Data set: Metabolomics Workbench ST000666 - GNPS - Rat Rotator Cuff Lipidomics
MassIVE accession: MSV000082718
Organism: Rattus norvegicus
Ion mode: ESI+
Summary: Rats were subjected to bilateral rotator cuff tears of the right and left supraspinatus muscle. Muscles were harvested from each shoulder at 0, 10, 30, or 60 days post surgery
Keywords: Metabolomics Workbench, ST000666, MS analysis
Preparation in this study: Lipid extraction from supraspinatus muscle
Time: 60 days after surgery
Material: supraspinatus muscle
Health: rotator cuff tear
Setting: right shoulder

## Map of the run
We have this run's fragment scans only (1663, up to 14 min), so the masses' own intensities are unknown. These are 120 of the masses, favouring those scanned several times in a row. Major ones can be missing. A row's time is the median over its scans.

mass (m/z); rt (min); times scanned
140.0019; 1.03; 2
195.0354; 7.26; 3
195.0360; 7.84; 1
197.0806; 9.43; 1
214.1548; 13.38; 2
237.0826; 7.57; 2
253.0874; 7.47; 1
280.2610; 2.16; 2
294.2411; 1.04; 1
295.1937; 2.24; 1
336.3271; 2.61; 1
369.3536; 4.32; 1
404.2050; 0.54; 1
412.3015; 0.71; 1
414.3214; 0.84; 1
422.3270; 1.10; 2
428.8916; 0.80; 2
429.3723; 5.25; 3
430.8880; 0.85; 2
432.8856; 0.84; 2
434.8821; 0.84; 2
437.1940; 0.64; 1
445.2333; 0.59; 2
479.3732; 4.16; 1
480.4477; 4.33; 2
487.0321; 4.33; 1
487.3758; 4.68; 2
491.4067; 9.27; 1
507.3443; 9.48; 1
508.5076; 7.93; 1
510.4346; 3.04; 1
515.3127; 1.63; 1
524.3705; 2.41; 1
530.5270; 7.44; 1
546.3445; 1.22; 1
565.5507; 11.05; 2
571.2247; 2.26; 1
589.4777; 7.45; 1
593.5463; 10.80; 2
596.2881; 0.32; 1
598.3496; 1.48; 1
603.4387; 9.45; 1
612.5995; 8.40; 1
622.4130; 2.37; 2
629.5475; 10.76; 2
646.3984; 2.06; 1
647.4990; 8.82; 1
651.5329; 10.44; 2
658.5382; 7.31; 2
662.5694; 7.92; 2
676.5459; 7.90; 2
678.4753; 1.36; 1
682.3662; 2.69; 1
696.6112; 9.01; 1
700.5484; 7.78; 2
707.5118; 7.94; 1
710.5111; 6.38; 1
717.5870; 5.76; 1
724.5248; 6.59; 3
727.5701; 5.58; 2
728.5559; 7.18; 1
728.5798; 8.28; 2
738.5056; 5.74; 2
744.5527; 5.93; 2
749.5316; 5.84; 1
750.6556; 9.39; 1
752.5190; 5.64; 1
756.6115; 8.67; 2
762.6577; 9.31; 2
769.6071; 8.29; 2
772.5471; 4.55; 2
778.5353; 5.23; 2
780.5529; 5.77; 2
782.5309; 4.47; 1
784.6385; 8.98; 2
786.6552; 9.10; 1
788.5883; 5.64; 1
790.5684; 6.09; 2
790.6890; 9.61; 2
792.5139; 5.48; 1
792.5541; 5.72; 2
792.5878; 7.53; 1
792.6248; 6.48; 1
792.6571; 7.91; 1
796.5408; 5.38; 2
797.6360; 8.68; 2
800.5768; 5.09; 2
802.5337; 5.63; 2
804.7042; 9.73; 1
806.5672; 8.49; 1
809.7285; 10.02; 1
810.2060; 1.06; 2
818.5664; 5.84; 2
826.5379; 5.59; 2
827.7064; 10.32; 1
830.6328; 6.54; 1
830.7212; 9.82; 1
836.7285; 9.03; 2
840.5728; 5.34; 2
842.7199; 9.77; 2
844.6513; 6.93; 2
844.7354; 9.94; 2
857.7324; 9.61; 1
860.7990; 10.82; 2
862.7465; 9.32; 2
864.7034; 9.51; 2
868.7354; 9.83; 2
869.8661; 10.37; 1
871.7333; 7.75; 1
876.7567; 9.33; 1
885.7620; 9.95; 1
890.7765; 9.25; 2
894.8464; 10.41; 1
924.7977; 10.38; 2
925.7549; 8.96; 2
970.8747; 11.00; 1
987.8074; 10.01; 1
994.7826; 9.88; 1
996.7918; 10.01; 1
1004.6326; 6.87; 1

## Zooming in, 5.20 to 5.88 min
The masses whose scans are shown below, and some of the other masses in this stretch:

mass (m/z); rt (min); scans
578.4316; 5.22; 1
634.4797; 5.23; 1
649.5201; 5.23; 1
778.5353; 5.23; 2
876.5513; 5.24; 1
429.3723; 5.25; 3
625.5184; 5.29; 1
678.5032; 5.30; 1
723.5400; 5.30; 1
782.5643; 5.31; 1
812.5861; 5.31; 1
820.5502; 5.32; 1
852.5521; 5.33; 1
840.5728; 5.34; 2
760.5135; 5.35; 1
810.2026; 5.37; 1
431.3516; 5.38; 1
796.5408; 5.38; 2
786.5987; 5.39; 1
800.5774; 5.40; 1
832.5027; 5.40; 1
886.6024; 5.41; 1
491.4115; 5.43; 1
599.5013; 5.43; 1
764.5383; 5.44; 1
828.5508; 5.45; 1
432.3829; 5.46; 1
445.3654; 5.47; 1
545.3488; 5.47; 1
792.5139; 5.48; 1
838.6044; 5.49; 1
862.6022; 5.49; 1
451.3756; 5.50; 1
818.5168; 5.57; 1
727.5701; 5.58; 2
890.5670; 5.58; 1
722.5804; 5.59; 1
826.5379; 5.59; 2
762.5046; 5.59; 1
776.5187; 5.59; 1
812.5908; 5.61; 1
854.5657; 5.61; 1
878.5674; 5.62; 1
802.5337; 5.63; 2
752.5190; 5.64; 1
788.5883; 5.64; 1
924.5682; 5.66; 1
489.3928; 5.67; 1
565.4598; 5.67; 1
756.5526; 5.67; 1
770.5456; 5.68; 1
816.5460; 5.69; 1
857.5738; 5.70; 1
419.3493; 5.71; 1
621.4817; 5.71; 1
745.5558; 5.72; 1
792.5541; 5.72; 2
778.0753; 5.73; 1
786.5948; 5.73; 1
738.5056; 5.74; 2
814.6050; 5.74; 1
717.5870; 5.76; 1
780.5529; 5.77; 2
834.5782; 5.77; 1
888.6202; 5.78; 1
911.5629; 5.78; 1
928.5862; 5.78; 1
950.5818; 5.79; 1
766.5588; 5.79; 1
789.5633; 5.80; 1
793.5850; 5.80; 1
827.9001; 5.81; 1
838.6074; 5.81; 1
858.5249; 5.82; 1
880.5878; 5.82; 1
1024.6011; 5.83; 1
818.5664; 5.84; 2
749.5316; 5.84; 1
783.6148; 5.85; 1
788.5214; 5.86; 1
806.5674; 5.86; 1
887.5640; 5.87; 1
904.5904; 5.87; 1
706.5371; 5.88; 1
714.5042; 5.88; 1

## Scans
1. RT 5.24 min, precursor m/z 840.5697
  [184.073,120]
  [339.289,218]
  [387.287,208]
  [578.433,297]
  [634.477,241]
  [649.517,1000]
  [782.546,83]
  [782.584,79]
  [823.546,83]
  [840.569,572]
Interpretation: Tentative composition C46H83NO10P+. Estimated probability 0.74. Class: Glycerophospholipids.
Peaks:
- 840.569: C46H83NO10P+ (precursor)
- 823.546: C46H80O10P+ loss of NH3
- 634.477: C34H69NO7P+
- 578.433: C34H61NO4P+
- 387.287: C25H39O3+
- 339.289: C21H39O3+
- 184.073: C5H15NO4P+

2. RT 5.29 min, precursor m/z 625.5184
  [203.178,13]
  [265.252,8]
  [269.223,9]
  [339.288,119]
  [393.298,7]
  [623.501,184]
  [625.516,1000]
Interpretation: Tentative composition C41H69O4+. A better scan would help confirm this.

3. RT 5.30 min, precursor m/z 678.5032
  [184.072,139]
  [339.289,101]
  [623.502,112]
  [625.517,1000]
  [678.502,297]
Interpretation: Composition C36H73NO8P+; not identified further. A better scan would help confirm this. Some main peaks are unassigned, so the spectrum may be mixed.

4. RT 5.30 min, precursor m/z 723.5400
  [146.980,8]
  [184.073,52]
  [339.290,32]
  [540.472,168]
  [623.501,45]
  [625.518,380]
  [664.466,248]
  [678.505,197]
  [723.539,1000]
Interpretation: Likely formula C39H77N2O6P ([M+Na]+, ion C39H77N2NaO6P+). Estimated probability 0.93. Class: Sphingolipids.
Peaks:
- 723.539: C39H77N2NaO6P+ (precursor)
- 664.466: C36H68NNaO6P+ loss of C3H9N
- 540.472: C34H63NNaO2+

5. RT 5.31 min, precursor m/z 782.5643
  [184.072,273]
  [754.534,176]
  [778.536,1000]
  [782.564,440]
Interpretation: Tentative composition C44H81NO8P+. Some main peaks are unassigned, so the spectrum may be mixed.

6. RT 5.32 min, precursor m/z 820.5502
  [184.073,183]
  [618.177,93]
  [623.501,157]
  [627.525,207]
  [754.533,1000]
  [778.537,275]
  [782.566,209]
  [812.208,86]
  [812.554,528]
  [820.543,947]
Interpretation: Tentatively the lipid PC 38:7;O (C46H78NO9P, [M+H]+). A better scan would help confirm this. Estimated probability 0.69.
Peaks:
- 820.543: C46H79NO9P+ (precursor)
- 778.537: C44H77NO8P+ loss of C2H2O
- 754.533: C42H77NO8P+ loss of C4H2O
- 184.073: C5H15NO4P+

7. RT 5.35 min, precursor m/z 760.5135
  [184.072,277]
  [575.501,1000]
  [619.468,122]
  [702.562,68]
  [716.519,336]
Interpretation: Level 3: PS 34:2 | C40H74NO10P | [M+H]+.
Peaks:
- 716.519: C39H75NO8P+ loss of CO2
- 619.468: C34H68O7P+
- 575.501: C37H67O4+

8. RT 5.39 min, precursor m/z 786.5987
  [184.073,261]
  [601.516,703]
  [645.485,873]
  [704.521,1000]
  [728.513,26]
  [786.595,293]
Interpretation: Tentative composition C44H85NO8P+. Estimated probability 0.80. Class: Glycerophospholipids.
Peaks:
- 786.595: C44H85NO8P+ (precursor)
- 704.521: C38H75NO8P+ loss of C6H10
- 645.485: C36H70O7P+
- 601.516: C39H69O4+
- 184.073: C5H15NO4P+

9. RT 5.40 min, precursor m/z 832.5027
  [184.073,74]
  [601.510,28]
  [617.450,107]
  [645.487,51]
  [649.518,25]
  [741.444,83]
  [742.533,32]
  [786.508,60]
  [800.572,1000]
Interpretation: Tentative composition C44H76NNaO10P+. This ion alone may not settle the call. Some main peaks are unassigned, so the spectrum may be mixed.

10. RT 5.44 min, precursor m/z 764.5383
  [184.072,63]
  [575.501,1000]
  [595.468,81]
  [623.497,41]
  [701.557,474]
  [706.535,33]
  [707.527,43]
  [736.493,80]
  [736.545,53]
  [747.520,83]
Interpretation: phosphatidylglycerol (or its isomer BMP); PG 34:2; C40H75O10P; [M+NH4]+.
Peaks:
- 747.520: C40H76O10P+ loss of NH3
- 736.545: C39H79NO9P+ loss of CO
- 575.501: C37H67O4+

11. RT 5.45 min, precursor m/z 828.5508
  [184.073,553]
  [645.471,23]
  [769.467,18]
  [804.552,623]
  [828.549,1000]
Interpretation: PC 40:9, C48H78NO8P, [M+H]+; phosphatidylcholine by its class-specific fragments.
Peaks:
- 828.549: C48H79NO8P+ (precursor)
- 184.073: C5H15NO4P+

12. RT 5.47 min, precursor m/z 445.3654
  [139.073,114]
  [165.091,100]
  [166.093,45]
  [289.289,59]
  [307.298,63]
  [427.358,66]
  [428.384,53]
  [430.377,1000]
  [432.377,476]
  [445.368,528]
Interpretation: Tentative composition C29H49O3+. Some main peaks are unassigned, so the spectrum may be mixed.

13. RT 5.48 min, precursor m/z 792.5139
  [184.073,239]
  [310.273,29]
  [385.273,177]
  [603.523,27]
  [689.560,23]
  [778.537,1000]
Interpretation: Tentative composition C44H75NO9P+. Some main peaks are unassigned, so the spectrum may be mixed.

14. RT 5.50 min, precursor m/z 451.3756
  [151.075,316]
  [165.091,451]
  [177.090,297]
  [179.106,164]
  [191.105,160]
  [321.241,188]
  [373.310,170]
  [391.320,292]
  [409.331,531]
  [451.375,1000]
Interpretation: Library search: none. Tentative formulas, best first: C28H51O4+, score 0.76. The first would be C28H50O4 as [M+H]+. Under C28H51O4+: assigned ions: 409.331 C25H45O4+, 391.320 C25H43O3+, 373.310 C25H41O2+, 321.241 C20H33O3+, 191.105 C12H15O2+, 179.106 C11H15O2+, 177.090 C11H13O2+, 165.091 C10H13O2+, 151.075 C9H11O2+. Losses from the precursor: C3H6 to 409.331.

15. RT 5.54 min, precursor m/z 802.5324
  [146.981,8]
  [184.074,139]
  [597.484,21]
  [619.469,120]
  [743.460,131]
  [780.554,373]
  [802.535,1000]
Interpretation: Tentative composition C44H78NNaO8P+. Estimated probability 0.85. Class: Glycerophospholipids.
Peaks:
- 802.535: C44H78NNaO8P+ (precursor)
- 743.460: C41H69NaO8P+ loss of C3H9N

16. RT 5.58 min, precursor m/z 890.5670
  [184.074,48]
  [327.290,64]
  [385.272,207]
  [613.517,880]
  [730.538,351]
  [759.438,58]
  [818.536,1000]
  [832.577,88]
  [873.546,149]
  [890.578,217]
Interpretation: Tentative composition C46H85NO13P+. A better scan would help confirm this. Estimated probability 0.84.
Peaks:
- 890.578: C46H85NO13P+ (precursor)
- 873.546: C46H82O13P+ loss of NH3
- 730.538: C40H77NO8P+
- 613.517: C40H69O4+
- 327.290: C20H39O3+
- 184.074: C5H15NO4P+

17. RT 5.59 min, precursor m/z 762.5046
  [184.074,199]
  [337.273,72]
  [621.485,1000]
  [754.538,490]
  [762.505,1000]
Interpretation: Tentative composition C43H73NO8P+. A better scan would help confirm this.

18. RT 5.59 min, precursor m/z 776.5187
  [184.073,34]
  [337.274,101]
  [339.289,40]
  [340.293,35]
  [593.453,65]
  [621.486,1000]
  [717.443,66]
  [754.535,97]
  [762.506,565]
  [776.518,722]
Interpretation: Tentative composition C44H75NO8P+. Estimated probability 0.64.
Peaks:
- 776.518: C44H75NO8P+ (precursor)
- 762.506: C43H73NO8P+ loss of CH2
- 337.274: C21H37O3+

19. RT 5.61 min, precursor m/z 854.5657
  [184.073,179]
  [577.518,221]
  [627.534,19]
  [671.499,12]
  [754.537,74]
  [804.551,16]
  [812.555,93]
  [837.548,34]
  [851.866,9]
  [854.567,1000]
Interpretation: phosphatidylcholine; PC 42:10; C50H80NO8P; [M+H]+.
Peaks:
- 854.567: C50H81NO8P+ (precursor)
- 812.555: C48H79NO7P+ loss of C2H2O
- 804.551: C46H79NO8P+ loss of C4H2
- 627.534: C41H71O4+
- 577.518: C37H69O4+
- 184.073: C5H15NO4P+

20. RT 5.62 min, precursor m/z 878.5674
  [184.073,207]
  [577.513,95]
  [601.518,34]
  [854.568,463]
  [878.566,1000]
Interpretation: Tentative composition C52H81NO8P+.

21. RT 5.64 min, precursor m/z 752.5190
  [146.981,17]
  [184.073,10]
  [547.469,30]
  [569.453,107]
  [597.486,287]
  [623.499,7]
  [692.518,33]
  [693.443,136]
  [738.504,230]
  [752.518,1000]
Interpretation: Likely the lipid PC 34:5 (C42H74NO8P, [M+H]+). Estimated probability 0.79.
Peaks:
- 752.518: C42H75NO8P+ (precursor)
- 738.504: C41H73NO8P+ loss of CH2
- 547.469: C35H63O4+

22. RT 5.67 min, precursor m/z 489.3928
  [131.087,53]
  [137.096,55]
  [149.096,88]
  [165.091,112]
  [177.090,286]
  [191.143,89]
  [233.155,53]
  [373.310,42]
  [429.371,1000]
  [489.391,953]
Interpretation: Composition C31H53O4+; not identified further. Estimated probability 0.98.
Peaks:
- 489.391: C31H53O4+ (precursor)
- 429.371: C29H49O2+ loss of C2H4O2
- 373.310: C25H41O2+
- 191.143: C13H19O+
- 177.090: C11H13O2+
- 165.091: C10H13O2+
- 149.096: C10H13O+
- 137.096: C9H13O+

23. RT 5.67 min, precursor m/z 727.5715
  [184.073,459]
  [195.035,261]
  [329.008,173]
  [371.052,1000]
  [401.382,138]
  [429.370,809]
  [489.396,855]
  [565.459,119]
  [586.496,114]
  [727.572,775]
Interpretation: Tentative composition C41H80N2O6P+.

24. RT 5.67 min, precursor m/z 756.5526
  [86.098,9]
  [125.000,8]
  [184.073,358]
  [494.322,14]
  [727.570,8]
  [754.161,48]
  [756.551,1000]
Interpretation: Fragments are those of a phosphatidylcholine. Mass fits PC 34:3, C42H78NO8P, as [M+H]+.
Peaks:
- 756.551: C42H79NO8P+ (precursor)
- 184.073: C5H15NO4P+

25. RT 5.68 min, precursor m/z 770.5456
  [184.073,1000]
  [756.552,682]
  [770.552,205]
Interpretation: Tentatively the lipid PC O-38:8 (C46H78NO7P, [M+H-H2O]+). Estimated probability 0.53.
Peaks:
- 770.552: C46H77NO6P+ (precursor)
- 184.073: C5H15NO4P+

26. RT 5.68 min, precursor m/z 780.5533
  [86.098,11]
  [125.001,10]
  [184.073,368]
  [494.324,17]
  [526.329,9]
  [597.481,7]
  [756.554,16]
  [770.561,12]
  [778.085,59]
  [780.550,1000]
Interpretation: phosphatidylcholine; PC 36:5; C44H78NO8P; [M+H]+.
Peaks:
- 780.550: C44H79NO8P+ (precursor)
- 494.324: C24H49NO7P+
- 184.073: C5H15NO4P+

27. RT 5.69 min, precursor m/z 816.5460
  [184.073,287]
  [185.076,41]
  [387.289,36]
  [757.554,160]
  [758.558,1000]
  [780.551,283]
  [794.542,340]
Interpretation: Tentative composition C47H79NO8P+. A better scan would help confirm this.

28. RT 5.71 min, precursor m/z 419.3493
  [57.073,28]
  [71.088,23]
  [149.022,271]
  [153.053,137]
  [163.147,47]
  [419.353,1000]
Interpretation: Tentative composition C27H47O3+. A better scan would help confirm this.

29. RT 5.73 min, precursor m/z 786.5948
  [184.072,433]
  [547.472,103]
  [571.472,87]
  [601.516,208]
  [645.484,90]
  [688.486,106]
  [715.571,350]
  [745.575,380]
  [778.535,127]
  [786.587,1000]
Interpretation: [M+H]+ of PC 36:2, C44H84NO8P (rule-based lipid annotation).
Peaks:
- 745.575: C42H82O8P+ loss of C2H3N
- 645.484: C36H70O7P+
- 601.516: C39H69O4+
- 547.472: C35H63O4+
- 184.072: C5H15NO4P+

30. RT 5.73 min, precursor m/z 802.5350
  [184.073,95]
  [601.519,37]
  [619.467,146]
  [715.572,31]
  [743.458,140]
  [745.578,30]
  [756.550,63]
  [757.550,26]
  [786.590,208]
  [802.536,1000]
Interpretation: Composition C44H78NNaO8P+; not identified further. Estimated probability 0.91. Class: Glycerophospholipids. This ion alone may not settle the call.
Peaks:
- 802.536: C44H78NNaO8P+ (precursor)
- 743.458: C41H69NaO8P+ loss of C3H9N

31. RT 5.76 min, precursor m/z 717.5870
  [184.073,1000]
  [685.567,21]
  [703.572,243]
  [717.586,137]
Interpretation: Likely formula C40H81N2O6P ([M+H]+, ion C40H82N2O6P+). Estimated probability 1.00. Class: Sphingolipids.
Peaks:
- 717.586: C40H82N2O6P+ (precursor)
- 703.572: C39H80N2O6P+ loss of CH2
- 184.073: C5H15NO4P+

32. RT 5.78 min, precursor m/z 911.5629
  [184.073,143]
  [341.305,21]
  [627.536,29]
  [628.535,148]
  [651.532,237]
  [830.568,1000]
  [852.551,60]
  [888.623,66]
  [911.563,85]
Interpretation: Tentative composition C49H84O13P+. A better scan would help confirm this.

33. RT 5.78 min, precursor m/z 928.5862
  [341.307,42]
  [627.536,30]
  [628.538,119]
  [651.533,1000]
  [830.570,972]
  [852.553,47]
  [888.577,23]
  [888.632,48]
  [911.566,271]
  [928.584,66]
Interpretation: Composition C49H87NO13P+; not identified further. Estimated probability 0.90. Class: Glycerophospholipids.
Peaks:
- 928.584: C49H87NO13P+ (precursor)
- 911.566: C49H84O13P+ loss of NH3

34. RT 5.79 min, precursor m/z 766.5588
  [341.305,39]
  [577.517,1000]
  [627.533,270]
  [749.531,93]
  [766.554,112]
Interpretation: Composition C40H81NO10P+; not identified further. Estimated probability 0.96. Class: Glycerophospholipids.
Peaks:
- 766.554: C40H81NO10P+ (precursor)
- 749.531: C40H78O10P+ loss of NH3
- 577.517: C37H69O4+

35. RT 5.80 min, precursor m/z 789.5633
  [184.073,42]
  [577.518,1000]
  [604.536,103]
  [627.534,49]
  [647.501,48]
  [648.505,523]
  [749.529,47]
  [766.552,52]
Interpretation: Tentative composition C43H82O10P+. This ion alone may not settle the call. Estimated probability 0.52.
Peaks:
- 749.529: C40H78O10P+ loss of C3H4
- 647.501: C36H72O7P+
- 627.534: C41H71O4+
- 577.518: C37H69O4+

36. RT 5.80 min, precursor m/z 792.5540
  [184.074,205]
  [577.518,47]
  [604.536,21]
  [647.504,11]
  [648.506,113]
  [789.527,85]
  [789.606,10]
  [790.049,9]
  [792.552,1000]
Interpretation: Tentative composition C45H79NO8P+. A better scan would help confirm this. Estimated probability 0.79.
Peaks:
- 792.552: C45H79NO8P+ (precursor)
- 577.518: C37H69O4+
- 184.074: C5H15NO4P+

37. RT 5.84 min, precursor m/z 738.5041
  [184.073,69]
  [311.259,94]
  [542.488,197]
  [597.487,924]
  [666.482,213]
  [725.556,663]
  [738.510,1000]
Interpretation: Composition C41H73NO8P+; not identified further. Estimated probability 0.99. Class: Glycerophospholipids.
Peaks:
- 738.510: C41H73NO8P+ (precursor)
- 666.482: C38H69NO6P+ loss of C3H4O2
- 597.487: C39H65O4+
- 311.259: C19H35O3+
- 184.073: C5H15NO4P+

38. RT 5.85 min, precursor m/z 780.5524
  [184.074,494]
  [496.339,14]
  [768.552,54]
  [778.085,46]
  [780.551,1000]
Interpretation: Level 3: PC 36:5 | C44H78NO8P | [M+H]+.
Peaks:
- 780.551: C44H79NO8P+ (precursor)
- 184.074: C5H15NO4P+

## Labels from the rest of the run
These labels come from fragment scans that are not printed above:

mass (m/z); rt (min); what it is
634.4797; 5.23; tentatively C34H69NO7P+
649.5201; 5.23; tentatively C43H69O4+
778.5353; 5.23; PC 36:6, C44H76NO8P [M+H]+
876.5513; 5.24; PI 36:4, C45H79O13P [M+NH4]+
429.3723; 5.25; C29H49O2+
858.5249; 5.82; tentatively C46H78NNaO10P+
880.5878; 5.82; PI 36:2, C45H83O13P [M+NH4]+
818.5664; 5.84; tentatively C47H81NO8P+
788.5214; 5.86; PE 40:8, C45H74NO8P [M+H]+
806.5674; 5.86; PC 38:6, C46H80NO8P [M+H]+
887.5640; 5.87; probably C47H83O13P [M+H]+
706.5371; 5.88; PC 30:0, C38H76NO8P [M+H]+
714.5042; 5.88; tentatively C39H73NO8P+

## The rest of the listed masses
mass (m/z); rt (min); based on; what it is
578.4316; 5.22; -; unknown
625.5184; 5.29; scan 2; tentatively C41H69O4+
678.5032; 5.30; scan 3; probably C36H73NO8P+ (the spectrum may be mixed)
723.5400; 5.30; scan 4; probably C39H77N2O6P [M+Na]+
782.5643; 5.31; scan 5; tentatively C44H81NO8P+ (the spectrum may be mixed)
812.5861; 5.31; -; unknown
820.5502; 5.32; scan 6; tentatively PC 38:7;O, C46H78NO9P [M+H]+
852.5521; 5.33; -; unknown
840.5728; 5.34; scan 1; tentatively C46H83NO10P+
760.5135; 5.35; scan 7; PS 34:2, C40H74NO10P [M+H]+
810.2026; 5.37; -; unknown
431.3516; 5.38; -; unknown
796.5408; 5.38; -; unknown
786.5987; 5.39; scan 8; tentatively C44H85NO8P+
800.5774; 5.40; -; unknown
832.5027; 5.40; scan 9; tentatively C44H76NNaO10P+ (the spectrum may be mixed)
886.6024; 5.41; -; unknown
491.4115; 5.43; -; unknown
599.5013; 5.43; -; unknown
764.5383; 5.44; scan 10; PG 34:2 or its isomer BMP, C40H75O10P [M+NH4]+
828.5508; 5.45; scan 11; PC 40:9, C48H78NO8P [M+H]+
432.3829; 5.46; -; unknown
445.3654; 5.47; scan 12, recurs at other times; tentatively C29H49O3+ (the spectrum may be mixed) (perhaps background, or a peak's tail)
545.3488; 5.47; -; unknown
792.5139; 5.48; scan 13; tentatively C44H75NO9P+ (the spectrum may be mixed)
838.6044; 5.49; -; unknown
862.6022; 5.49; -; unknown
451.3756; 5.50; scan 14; unknown
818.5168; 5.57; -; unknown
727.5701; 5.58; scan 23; tentatively C41H80N2O6P+
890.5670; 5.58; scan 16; tentatively C46H85NO13P+
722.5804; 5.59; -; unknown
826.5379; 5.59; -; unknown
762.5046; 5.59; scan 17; tentatively C43H73NO8P+
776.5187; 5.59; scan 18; tentatively C44H75NO8P+
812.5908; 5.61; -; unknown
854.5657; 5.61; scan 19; PC 42:10, C50H80NO8P [M+H]+
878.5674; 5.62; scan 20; tentatively C52H81NO8P+
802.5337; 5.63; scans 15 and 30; tentatively C44H78NNaO8P+
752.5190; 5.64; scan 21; likely PC 34:5, C42H74NO8P [M+H]+
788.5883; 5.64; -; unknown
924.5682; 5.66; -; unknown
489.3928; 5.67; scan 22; C31H53O4+
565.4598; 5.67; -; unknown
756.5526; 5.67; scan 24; PC 34:3, C42H78NO8P [M+H]+
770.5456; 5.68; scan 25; tentatively PC O-38:8, C46H78NO7P [M+H-H2O]+
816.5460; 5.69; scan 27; tentatively C47H79NO8P+
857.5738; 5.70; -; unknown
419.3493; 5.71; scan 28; tentatively C27H47O3+
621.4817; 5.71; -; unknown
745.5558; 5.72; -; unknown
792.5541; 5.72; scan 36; tentatively C45H79NO8P+
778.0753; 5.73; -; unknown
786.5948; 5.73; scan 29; PC 36:2, C44H84NO8P [M+H]+
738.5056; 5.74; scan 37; C41H73NO8P+
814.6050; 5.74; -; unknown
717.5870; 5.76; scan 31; probably C40H81N2O6P [M+H]+
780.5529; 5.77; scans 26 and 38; PC 36:5, C44H78NO8P [M+H]+
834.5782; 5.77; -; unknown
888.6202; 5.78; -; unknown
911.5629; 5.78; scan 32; tentatively C49H84O13P+
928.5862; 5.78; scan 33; C49H87NO13P+
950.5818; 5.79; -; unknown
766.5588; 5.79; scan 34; C40H81NO10P+
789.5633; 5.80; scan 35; tentatively C43H82O10P+
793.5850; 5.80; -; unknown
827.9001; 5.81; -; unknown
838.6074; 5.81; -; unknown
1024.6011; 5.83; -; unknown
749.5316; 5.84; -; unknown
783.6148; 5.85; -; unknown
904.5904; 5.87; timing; probably [M+NH4]+ of the molecule that gives 887.5640 (C47H83O13P)

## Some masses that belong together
- At 5.87 min, 2 masses probably come from one molecule, C47H83O13P: 887.5640 [M+H]+ and 904.5904 [M+NH4]+.